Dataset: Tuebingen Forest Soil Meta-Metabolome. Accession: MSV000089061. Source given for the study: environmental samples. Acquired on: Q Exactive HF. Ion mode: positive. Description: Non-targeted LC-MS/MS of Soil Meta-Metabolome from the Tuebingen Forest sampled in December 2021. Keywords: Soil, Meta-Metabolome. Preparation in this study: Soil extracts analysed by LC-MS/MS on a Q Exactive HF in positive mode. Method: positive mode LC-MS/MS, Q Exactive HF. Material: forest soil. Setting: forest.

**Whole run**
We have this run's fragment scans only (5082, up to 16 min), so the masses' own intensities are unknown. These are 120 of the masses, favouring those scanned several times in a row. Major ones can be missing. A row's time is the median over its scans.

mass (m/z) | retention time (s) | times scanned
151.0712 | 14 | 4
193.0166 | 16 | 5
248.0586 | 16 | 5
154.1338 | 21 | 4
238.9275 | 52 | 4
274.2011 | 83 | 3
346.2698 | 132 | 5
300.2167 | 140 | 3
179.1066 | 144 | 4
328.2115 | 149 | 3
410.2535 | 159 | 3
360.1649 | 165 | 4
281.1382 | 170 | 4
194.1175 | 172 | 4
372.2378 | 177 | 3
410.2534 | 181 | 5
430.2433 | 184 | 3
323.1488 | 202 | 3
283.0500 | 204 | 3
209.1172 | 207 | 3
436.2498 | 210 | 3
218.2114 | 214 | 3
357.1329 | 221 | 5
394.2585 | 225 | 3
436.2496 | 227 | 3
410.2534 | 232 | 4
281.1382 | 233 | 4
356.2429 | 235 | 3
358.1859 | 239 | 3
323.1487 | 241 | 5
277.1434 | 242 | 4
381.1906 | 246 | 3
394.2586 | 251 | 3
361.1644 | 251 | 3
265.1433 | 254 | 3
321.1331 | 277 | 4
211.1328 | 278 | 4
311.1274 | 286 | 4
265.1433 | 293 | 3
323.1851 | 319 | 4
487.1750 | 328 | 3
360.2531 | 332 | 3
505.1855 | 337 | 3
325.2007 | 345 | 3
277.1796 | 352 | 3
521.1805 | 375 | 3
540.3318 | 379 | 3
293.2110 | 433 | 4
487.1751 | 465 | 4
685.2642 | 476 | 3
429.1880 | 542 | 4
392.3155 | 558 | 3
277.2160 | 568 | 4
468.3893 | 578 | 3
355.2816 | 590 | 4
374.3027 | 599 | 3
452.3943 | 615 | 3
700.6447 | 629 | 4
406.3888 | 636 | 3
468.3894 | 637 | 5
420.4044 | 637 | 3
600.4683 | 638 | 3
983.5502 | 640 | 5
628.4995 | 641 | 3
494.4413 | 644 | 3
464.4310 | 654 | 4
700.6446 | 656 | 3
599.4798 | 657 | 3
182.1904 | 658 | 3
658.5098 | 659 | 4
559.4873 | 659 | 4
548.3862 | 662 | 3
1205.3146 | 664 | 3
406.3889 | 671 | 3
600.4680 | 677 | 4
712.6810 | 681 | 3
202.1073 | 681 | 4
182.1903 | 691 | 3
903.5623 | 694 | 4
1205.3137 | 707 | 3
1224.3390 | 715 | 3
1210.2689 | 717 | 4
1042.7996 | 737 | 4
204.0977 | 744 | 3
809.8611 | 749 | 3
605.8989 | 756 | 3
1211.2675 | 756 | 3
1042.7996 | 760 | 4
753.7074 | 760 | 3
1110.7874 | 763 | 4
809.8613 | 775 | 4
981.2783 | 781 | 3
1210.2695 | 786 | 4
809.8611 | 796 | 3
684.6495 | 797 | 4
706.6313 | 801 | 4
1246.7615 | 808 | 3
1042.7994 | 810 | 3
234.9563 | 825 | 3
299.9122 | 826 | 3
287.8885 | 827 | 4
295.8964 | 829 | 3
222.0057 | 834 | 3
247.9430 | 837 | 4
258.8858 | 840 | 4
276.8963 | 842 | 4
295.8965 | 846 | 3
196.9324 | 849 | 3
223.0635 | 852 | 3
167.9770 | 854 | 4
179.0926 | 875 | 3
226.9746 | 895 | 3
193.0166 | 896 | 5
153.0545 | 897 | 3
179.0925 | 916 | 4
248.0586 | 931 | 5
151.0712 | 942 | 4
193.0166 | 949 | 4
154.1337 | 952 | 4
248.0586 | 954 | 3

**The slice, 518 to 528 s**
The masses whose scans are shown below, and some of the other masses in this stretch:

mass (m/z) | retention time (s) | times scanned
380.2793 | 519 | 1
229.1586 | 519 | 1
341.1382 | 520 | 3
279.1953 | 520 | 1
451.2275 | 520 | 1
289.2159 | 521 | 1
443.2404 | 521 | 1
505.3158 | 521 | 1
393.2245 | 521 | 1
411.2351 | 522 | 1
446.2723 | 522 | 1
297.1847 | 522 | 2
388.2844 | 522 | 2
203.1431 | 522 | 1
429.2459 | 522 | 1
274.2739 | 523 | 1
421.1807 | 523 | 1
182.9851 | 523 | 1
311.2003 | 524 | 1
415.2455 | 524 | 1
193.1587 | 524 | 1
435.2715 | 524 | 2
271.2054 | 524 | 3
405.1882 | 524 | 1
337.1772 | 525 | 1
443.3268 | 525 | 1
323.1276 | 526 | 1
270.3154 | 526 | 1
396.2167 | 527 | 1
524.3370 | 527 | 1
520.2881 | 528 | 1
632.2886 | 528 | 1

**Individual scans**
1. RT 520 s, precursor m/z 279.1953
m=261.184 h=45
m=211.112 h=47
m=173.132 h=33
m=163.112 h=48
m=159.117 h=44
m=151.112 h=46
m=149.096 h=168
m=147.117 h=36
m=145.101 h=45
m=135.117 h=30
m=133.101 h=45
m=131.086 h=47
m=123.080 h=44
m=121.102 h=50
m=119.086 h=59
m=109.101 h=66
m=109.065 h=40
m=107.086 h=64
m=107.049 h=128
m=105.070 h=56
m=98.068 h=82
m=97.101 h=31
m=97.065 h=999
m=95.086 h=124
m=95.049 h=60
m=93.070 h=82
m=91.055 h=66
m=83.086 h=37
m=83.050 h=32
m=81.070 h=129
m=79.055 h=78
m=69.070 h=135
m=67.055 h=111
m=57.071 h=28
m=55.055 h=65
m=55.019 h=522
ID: The ion is C17H27O3+. Estimated probability 1.00.
Annotated peaks:
  163.112: C11H15O+ (loss of C6H12O2)
  151.112: C10H15O+ (loss of C7H12O2)
  123.080: C8H11O+ (loss of C9H16O2)
  119.086: C9H11+ (loss of C8H16O3)
  109.101: C8H13+ (loss of C9H14O3)
  109.065: C7H9O+ (loss of C10H18O2)
  107.086: C8H11+ (loss of C9H16O3)
  107.049: C7H7O+ (loss of C10H20O2)
  105.070: C8H9+ (loss of C9H18O3)
  97.065: C6H9O+ (loss of C11H18O2)
  95.086: C7H11+ (loss of C10H16O3)
  95.049: C6H7O+ (loss of C11H20O2)
  93.070: C7H9+ (loss of C10H18O3)
  91.055: C7H7+ (loss of C10H20O3)
  81.070: C6H9+ (loss of C11H18O3)
  79.055: C6H7+
  69.070: C5H9+
  67.055: C5H7+
  55.055: C4H7+
  55.019: C3H3O+

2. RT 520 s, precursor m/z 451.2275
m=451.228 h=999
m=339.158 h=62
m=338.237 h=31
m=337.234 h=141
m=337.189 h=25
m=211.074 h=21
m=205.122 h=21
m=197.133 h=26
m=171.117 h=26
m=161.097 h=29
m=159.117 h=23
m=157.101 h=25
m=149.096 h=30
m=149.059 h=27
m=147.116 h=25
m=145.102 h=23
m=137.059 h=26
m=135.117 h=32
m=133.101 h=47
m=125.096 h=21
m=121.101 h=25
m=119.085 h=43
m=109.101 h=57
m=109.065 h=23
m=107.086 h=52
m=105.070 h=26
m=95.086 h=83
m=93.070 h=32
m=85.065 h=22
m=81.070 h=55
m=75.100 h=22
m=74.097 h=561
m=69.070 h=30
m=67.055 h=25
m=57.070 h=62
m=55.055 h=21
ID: Small ions: 135.117 C10H15+, 119.085 C9H11+, 109.101 C8H13+, 107.086 C8H11+, 93.070 C7H9+, 81.070 C6H9+, 74.097 C4H12N+, 69.070 C5H9+. No confident formula. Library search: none.

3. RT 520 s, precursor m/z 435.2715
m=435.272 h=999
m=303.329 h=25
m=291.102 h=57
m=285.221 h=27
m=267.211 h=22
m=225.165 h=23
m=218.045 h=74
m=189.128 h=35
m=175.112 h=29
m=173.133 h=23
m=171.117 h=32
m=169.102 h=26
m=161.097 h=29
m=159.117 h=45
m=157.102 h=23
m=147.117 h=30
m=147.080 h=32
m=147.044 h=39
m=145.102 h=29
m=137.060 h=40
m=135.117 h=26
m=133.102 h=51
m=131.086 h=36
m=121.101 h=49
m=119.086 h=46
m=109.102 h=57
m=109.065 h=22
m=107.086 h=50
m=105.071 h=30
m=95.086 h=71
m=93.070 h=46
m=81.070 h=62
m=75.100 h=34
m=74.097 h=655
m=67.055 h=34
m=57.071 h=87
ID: Small ions: 137.060 C8H9O2+, 119.086 C9H11+, 109.102 C8H13+, 107.086 C8H11+, 95.086 C7H11+, 93.070 C7H9+, 81.070 C6H9+, 74.097 C4H12N+. No confident formula. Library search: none.

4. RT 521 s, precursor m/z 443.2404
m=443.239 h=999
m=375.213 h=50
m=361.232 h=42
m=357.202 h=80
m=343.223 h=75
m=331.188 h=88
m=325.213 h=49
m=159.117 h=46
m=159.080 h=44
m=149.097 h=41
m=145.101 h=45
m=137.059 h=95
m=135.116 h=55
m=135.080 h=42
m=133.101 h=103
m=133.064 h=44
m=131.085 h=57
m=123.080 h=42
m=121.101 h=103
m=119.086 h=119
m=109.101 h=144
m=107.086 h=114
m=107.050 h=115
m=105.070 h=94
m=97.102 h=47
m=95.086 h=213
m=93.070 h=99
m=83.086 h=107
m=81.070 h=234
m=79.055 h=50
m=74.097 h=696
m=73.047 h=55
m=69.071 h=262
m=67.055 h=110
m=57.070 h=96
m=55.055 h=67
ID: Likely formula C24H36O6 ([M+Na]+, ion C24H36NaO6+). A better scan would help confirm this. Estimated probability 0.91.
Annotated peaks:
  443.239: C24H36NaO6+ precursor
  159.080: C11H11O+
  137.059: C8H9O2+
  135.116: C10H15+
  135.080: C9H11O+
  133.064: C9H9O+
  123.080: C8H11O+
  119.086: C9H11+
  109.101: C8H13+
  107.086: C8H11+
  107.050: C7H7O+
  105.070: C8H9+
  97.102: C7H13+
  95.086: C7H11+
  93.070: C7H9+
  83.086: C6H11+
  81.070: C6H9+
  79.055: C6H7+
  69.071: C5H9+
  67.055: C5H7+
  57.070: C4H9+
  55.055: C4H7+

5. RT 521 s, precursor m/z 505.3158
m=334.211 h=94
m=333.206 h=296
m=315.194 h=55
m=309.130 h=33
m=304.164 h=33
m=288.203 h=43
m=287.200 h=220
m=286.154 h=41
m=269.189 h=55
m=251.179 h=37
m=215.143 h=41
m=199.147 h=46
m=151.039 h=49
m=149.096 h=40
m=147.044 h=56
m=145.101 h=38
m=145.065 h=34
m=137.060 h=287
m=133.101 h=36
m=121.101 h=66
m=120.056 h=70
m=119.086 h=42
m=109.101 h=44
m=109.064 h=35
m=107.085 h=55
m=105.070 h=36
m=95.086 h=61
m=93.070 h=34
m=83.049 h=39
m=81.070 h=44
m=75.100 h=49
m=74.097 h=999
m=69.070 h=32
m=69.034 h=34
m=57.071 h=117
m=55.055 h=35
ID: Best ion formula, uncertain: C29H45O7+. The call may need more than this one scan. Much of the strong signal is not assigned to this ion.

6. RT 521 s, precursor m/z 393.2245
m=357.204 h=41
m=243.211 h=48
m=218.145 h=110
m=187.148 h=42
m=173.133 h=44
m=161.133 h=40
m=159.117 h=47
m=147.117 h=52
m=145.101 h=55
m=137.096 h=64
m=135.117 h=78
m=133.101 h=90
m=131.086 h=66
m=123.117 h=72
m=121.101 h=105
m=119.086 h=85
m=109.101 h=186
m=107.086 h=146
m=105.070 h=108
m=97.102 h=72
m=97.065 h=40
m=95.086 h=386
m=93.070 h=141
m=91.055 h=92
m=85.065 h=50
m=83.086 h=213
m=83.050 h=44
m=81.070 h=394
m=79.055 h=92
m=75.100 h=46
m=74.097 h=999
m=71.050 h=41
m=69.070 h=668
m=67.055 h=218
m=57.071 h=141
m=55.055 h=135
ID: Best ion formula, uncertain: C20H34NaO6+. The call may need more than this one scan. Estimated probability 0.64.
Ranked candidates for C20H34O6 [M+Na]+:
  6-keto-PGF1a, CCCCCC(O)C=CC1C(O)CC(O)C1CC(=O)CCCCC(=O)O, p=0.14
  19R-Hydroxy-PGE1, CC(O)CCCC(O)C=CC1C(O)CC(=O)C1CCCCCCC(=O)O, p=0.03
  O=C(O)CCCCCCC1OC1CCC1OC1CCCCCCC(=O)O, p=0.03
  not listed, p=0.80
Annotated peaks:
  243.211: C18H27+
  187.148: C14H19+
  173.133: C13H17+
  161.133: C12H17+
  137.096: C9H13O+
  135.117: C10H15+
  123.117: C9H15+
  119.086: C9H11+
  109.101: C8H13+
  107.086: C8H11+
  105.070: C8H9+
  97.102: C7H13+
  97.065: C6H9O+
  95.086: C7H11+
  93.070: C7H9+
  91.055: C7H7+
  85.065: C5H9O+
  83.086: C6H11+
  83.050: C5H7O+
  81.070: C6H9+
  79.055: C6H7+
  71.050: C4H7O+
  69.070: C5H9+
  67.055: C5H7+
  57.071: C4H9+
  55.055: C4H7+

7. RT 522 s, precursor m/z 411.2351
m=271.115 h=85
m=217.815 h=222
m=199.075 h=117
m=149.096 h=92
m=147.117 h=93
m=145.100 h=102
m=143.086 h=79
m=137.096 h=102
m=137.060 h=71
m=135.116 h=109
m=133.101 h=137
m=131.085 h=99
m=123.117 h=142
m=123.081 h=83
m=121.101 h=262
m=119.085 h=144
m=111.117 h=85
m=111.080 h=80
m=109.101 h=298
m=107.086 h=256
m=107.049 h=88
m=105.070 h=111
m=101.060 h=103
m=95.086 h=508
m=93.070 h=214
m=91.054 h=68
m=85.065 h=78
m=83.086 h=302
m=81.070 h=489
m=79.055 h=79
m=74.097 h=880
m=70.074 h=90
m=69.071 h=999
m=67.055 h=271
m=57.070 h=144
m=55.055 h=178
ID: Small ions: 143.086 C11H11+, 137.096 C9H13O+, 123.117 C9H15+, 123.081 C8H11O+, 119.085 C9H11+, 111.117 C8H15+, 111.080 C7H11O+, 109.101 C8H13+, 107.086 C8H11+, 107.049 C7H7O+, 105.070 C8H9+, 101.060 C5H9O2+, 95.086 C7H11+, 93.070 C7H9+, 91.054 C7H7+, 85.065 C5H9O+, 83.086 C6H11+, 81.070 C6H9+, 79.055 C6H7+, 74.097 C4H12N+, 57.070 C4H9+. No confident formula. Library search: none.

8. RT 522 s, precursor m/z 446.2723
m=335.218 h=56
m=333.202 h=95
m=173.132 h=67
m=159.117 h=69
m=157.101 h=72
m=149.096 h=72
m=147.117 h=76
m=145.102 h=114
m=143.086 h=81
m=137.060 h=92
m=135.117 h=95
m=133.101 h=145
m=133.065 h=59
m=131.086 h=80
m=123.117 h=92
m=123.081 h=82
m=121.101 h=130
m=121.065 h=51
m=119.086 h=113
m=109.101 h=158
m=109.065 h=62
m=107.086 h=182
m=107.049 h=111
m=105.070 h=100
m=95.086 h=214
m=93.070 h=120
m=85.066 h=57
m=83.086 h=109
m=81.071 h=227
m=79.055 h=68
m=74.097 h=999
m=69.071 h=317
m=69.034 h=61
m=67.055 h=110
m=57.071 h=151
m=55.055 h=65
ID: Small ions: 173.132 C13H17+, 157.101 C12H13+, 143.086 C11H11+, 137.060 C8H9O2+, 135.117 C10H15+, 123.117 C9H15+, 123.081 C8H11O+, 121.065 C8H9O+, 119.086 C9H11+, 109.101 C8H13+, 109.065 C7H9O+, 107.086 C8H11+, 107.049 C7H7O+, 105.070 C8H9+, 95.086 C7H11+, 93.070 C7H9+, 83.086 C6H11+, 79.055 C6H7+, 74.097 C4H12N+. No confident formula. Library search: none.

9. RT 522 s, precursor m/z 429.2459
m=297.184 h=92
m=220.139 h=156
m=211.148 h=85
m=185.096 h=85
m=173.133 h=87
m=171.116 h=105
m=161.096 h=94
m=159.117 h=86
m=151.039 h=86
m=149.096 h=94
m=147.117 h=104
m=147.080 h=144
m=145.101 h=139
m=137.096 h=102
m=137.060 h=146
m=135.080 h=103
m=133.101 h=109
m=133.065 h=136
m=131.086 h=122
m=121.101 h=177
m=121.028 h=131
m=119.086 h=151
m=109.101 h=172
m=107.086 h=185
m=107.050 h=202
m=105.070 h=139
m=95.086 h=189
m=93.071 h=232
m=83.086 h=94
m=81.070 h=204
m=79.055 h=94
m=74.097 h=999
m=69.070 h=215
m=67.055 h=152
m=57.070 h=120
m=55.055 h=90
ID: Small ions: 173.133 C13H17+, 137.096 C9H13O+, 121.028 C7H5O2+, 119.086 C9H11+, 109.101 C8H13+, 107.086 C8H11+, 107.050 C7H7O+, 105.070 C8H9+, 95.086 C7H11+, 93.071 C7H9+, 83.086 C6H11+, 81.070 C6H9+, 74.097 C4H12N+, 57.070 C4H9+. No confident formula. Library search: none.

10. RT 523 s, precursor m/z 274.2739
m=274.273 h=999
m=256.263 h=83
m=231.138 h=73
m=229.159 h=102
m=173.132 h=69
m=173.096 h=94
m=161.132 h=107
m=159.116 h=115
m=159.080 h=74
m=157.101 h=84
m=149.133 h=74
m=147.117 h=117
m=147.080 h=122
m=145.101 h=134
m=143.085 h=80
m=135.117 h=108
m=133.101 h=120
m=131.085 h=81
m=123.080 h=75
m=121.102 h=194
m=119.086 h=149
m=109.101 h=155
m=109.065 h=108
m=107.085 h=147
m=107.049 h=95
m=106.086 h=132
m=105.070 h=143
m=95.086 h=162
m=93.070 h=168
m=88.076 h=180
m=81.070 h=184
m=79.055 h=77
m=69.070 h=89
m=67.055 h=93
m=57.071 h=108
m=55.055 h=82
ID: The ion is C16H36NO2+.

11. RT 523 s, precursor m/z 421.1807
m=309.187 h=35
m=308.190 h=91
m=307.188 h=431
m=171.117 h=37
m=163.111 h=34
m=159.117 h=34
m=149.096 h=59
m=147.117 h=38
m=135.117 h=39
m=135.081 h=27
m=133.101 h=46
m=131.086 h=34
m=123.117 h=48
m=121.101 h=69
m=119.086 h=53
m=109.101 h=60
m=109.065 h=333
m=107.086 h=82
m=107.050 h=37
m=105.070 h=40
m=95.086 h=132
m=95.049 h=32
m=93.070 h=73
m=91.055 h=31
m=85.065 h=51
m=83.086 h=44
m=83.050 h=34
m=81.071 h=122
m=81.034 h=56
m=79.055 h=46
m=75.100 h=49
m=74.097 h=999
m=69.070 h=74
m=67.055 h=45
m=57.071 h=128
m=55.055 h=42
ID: Small ions: 119.086 C9H11+, 109.101 C8H13+, 109.065 C7H9O+, 107.086 C8H11+, 95.086 C7H11+, 93.070 C7H9+, 85.065 C5H9O+, 81.034 C5H5O+, 74.097 C4H12N+, 69.070 C5H9+. No confident formula. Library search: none.

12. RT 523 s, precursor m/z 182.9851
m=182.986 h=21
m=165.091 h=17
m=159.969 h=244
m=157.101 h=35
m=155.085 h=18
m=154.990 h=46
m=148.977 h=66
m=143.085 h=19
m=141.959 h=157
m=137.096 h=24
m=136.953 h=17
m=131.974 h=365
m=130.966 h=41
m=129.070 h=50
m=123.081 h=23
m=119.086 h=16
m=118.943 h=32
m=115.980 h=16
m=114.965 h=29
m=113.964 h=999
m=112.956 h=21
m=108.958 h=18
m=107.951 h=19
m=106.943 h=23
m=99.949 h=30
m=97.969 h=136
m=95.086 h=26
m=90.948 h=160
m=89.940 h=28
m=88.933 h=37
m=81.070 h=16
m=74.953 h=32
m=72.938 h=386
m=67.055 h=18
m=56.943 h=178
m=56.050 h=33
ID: Likely inorganic or metal-containing ion. Estimated probability 0.80.

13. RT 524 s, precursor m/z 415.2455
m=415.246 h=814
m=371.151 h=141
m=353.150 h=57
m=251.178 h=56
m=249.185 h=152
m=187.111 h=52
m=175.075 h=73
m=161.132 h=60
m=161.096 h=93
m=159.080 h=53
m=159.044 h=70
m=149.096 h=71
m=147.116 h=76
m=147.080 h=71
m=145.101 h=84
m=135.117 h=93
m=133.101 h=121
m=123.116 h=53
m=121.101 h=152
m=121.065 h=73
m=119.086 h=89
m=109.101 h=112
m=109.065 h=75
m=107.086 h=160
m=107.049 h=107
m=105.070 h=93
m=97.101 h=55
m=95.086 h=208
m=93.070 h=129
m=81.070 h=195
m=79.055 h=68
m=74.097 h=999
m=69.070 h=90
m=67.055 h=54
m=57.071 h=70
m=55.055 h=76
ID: Likely formula C23H36O5 ([M+Na]+, ion C23H36NaO5+). Estimated probability 0.82.
Annotated peaks:
  415.246: C23H36NaO5+ precursor
  249.185: C16H25O2+ (loss of C7H11NaO3)
  187.111: C13H15O+
  175.075: C11H11O2+
  161.096: C11H13O+
  159.080: C11H11O+
  159.044: C10H7O2+
  135.117: C10H15+
  123.116: C9H15+
  121.065: C8H9O+
  119.086: C9H11+
  109.101: C8H13+
  109.065: C7H9O+
  107.086: C8H11+
  107.049: C7H7O+
  105.070: C8H9+
  97.101: C7H13+
  95.086: C7H11+
  93.070: C7H9+
  81.070: C6H9+
  79.055: C6H7+
  69.070: C5H9+
  67.055: C5H7+
  57.071: C4H9+
  55.055: C4H7+

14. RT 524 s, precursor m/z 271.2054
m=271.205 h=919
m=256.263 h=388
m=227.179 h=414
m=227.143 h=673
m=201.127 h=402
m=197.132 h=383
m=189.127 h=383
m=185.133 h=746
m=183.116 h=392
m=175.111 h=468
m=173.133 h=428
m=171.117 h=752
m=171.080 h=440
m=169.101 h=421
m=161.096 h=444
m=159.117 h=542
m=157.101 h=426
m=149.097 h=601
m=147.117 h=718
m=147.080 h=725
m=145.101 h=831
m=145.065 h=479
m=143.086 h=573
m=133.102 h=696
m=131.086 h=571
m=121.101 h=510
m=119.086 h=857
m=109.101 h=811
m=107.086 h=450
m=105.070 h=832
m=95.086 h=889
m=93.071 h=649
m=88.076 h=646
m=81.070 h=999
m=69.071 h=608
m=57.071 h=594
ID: The ion is C19H27O+. Estimated probability 0.99.
Annotated peaks:
  271.205: C19H27O+ precursor
  227.143: C16H19O+ (loss of C3H8)
  201.127: C14H17O+ (loss of C5H10)
  197.132: C15H17+ (loss of C4H10O)
  189.127: C13H17O+ (loss of C6H10)
  185.133: C14H17+ (loss of C5H10O)
  183.116: C14H15+ (loss of C5H12O)
  175.111: C12H15O+ (loss of C7H12)
  173.133: C13H17+ (loss of C6H10O)
  171.117: C13H15+ (loss of C6H12O)
  171.080: C12H11O+ (loss of C7H16)
  169.101: C13H13+ (loss of C6H14O)
  161.096: C11H13O+ (loss of C8H14)
  157.101: C12H13+ (loss of C7H14O)
  145.065: C10H9O+ (loss of C9H18)
  143.086: C11H11+ (loss of C8H16O)
  119.086: C9H11+ (loss of C10H16O)
  109.101: C8H13+ (loss of C11H14O)
  107.086: C8H11+ (loss of C11H16O)
  105.070: C8H9+ (loss of C11H18O)
  95.086: C7H11+ (loss of C12H16O)
  93.071: C7H9+ (loss of C12H18O)
  81.070: C6H9+ (loss of C13H18O)
  69.071: C5H9+
  57.071: C4H9+

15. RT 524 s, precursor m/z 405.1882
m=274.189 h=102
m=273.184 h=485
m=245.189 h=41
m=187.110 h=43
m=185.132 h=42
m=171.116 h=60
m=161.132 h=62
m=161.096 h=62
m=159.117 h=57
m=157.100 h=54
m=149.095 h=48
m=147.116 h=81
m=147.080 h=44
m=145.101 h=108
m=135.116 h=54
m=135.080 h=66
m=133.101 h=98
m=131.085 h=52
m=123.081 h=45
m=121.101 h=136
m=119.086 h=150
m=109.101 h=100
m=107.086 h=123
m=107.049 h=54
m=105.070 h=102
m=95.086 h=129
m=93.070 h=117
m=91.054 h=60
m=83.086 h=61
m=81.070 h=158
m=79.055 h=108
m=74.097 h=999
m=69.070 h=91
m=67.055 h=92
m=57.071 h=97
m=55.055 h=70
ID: Small ions: 135.080 C9H11O+, 119.086 C9H11+, 109.101 C8H13+, 107.086 C8H11+, 107.049 C7H7O+, 105.070 C8H9+, 95.086 C7H11+, 93.070 C7H9+, 91.054 C7H7+, 83.086 C6H11+, 81.070 C6H9+, 79.055 C6H7+, 74.097 C4H12N+, 69.070 C5H9+, 55.055 C4H7+. No confident formula. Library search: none.

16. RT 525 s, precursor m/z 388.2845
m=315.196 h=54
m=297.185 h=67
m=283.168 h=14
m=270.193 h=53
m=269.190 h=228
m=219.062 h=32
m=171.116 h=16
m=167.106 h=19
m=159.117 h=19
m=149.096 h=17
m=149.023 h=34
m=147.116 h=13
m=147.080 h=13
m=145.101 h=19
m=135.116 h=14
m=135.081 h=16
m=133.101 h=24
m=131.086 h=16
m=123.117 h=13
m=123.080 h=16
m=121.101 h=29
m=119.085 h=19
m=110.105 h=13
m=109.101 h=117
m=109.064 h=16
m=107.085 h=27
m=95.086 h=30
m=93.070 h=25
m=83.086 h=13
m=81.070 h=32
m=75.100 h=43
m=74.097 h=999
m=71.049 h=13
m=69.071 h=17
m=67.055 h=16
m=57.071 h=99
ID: The ion is C24H38NO3+. Estimated probability 1.00.
Annotated peaks:
  315.196: C20H27O3+ (loss of C4H11N)
  269.190: C19H25O+ (loss of C5H13NO2)
  109.101: C8H13+
  74.097: C4H12N+
  57.071: C4H9+

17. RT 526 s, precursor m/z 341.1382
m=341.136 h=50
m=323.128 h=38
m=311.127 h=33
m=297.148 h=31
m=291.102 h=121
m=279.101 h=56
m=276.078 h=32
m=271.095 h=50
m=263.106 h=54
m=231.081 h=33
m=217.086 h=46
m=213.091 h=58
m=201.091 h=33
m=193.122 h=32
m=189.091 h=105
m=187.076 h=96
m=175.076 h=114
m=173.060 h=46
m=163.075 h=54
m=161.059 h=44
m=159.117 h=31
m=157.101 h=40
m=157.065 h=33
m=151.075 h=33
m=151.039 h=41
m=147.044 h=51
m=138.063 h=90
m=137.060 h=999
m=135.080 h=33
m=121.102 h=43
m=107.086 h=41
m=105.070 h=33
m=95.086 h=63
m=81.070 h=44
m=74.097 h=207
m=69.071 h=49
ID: The ion is C20H21O5+. Estimated probability 1.00.
Ranked candidates:
  pinoresinol, COc1cc(C2OCC3C(c4ccc(O)c(OC)c4)OCC23)ccc1O as [M+H-H2O]+, p=0.23
  COc1cc(C2OCC3C(c4ccc5c(c4)CO5)OCC23)ccc1O as [M+H]+, p=0.03
  not listed, p=0.74
Annotated peaks:
  341.136: C20H21O5+ precursor
  291.102: C19H15O3+
  279.101: C18H15O3+ (loss of C2H6O2)
  263.106: C18H15O2+ (loss of C2H6O3)
  217.086: C13H13O3+ (loss of C7H8O2)
  213.091: C14H13O2+ (loss of C6H8O3)
  189.091: C12H13O2+ (loss of C8H8O3)
  187.076: C12H11O2+ (loss of C8H10O3)
  175.076: C11H11O2+ (loss of C9H10O3)
  173.060: C11H9O2+ (loss of C9H12O3)
  163.075: C10H11O2+ (loss of C10H10O3)
  161.059: C10H9O2+ (loss of C10H12O3)
  151.039: C8H7O3+ (loss of C12H14O2)
  147.044: C9H7O2+ (loss of C11H14O3)
  137.060: C8H9O2+
  107.086: C8H11+
  95.086: C7H11+
  81.070: C6H9+
  69.071: C5H9+

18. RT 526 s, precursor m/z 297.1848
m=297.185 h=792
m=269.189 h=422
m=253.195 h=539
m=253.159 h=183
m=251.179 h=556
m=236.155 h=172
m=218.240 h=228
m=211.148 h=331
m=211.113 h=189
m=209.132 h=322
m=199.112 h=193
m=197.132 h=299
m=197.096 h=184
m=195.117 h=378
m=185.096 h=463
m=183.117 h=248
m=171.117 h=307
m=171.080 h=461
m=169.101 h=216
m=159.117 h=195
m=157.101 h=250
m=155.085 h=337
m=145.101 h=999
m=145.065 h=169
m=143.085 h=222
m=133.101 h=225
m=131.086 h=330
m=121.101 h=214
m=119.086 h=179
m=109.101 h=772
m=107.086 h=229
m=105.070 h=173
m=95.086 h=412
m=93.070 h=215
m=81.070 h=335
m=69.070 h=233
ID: The ion is C20H25O2+. Estimated probability 1.00.
Annotated peaks:
  297.185: C20H25O2+ precursor
  253.195: C19H25+ (loss of CO2)
  253.159: C18H21O+ (loss of C2H4O)
  251.179: C19H23+ (loss of CH2O2)
  211.148: C16H19+ (loss of C4H6O2)
  211.113: C15H15O+ (loss of C5H10O)
  209.132: C16H17+ (loss of C4H8O2)
  199.112: C14H15O+ (loss of C6H10O)
  197.132: C15H17+ (loss of C5H8O2)
  197.096: C14H13O+ (loss of C6H12O)
  195.117: C15H15+ (loss of C5H10O2)
  185.096: C13H13O+ (loss of C7H12O)
  183.117: C14H15+ (loss of C6H10O2)
  171.117: C13H15+ (loss of C7H10O2)
  171.080: C12H11O+ (loss of C8H14O)
  169.101: C13H13+ (loss of C7H12O2)
  157.101: C12H13+ (loss of C8H12O2)
  155.085: C12H11+ (loss of C8H14O2)
  145.065: C10H9O+ (loss of C10H16O)
  143.085: C11H11+ (loss of C9H14O2)
  119.086: C9H11+ (loss of C11H14O2)
  109.101: C8H13+ (loss of C12H12O2)
  107.086: C8H11+ (loss of C12H14O2)
  105.070: C8H9+ (loss of C12H16O2)
  95.086: C7H11+
  93.070: C7H9+
  81.070: C6H9+
  69.070: C5H9+

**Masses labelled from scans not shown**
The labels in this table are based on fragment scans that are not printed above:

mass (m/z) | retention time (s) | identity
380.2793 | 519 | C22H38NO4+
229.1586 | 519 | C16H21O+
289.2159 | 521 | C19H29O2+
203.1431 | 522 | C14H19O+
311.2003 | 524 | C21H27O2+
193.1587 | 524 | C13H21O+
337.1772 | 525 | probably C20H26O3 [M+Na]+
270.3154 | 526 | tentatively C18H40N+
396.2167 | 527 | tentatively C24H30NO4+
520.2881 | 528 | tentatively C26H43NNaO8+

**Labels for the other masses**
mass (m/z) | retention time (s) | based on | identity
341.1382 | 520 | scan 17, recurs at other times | C20H21O5+ (perhaps background, or a peak's tail)
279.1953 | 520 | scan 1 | C17H27O3+
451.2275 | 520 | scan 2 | unassigned
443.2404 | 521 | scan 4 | probably C24H36O6 [M+Na]+
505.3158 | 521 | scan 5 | tentatively C29H45O7+ (the spectrum may be mixed)
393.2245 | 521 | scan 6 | tentatively C20H34NaO6+
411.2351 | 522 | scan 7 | unassigned
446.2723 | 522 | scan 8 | unassigned
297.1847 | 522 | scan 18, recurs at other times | C20H25O2+ (perhaps background, or a peak's tail)
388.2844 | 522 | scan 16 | C24H38NO3+
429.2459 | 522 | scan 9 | unassigned
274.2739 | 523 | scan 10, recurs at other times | probably C16H36NO2+ (perhaps background, or a peak's tail)
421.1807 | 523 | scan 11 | unassigned
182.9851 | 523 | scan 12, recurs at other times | probably an inorganic or metal-containing ion (perhaps background, or a peak's tail)
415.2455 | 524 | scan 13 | probably C23H36O5 [M+Na]+
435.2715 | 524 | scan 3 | unassigned
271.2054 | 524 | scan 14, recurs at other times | C19H27O+ (perhaps background, or a peak's tail)
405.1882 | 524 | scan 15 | unassigned
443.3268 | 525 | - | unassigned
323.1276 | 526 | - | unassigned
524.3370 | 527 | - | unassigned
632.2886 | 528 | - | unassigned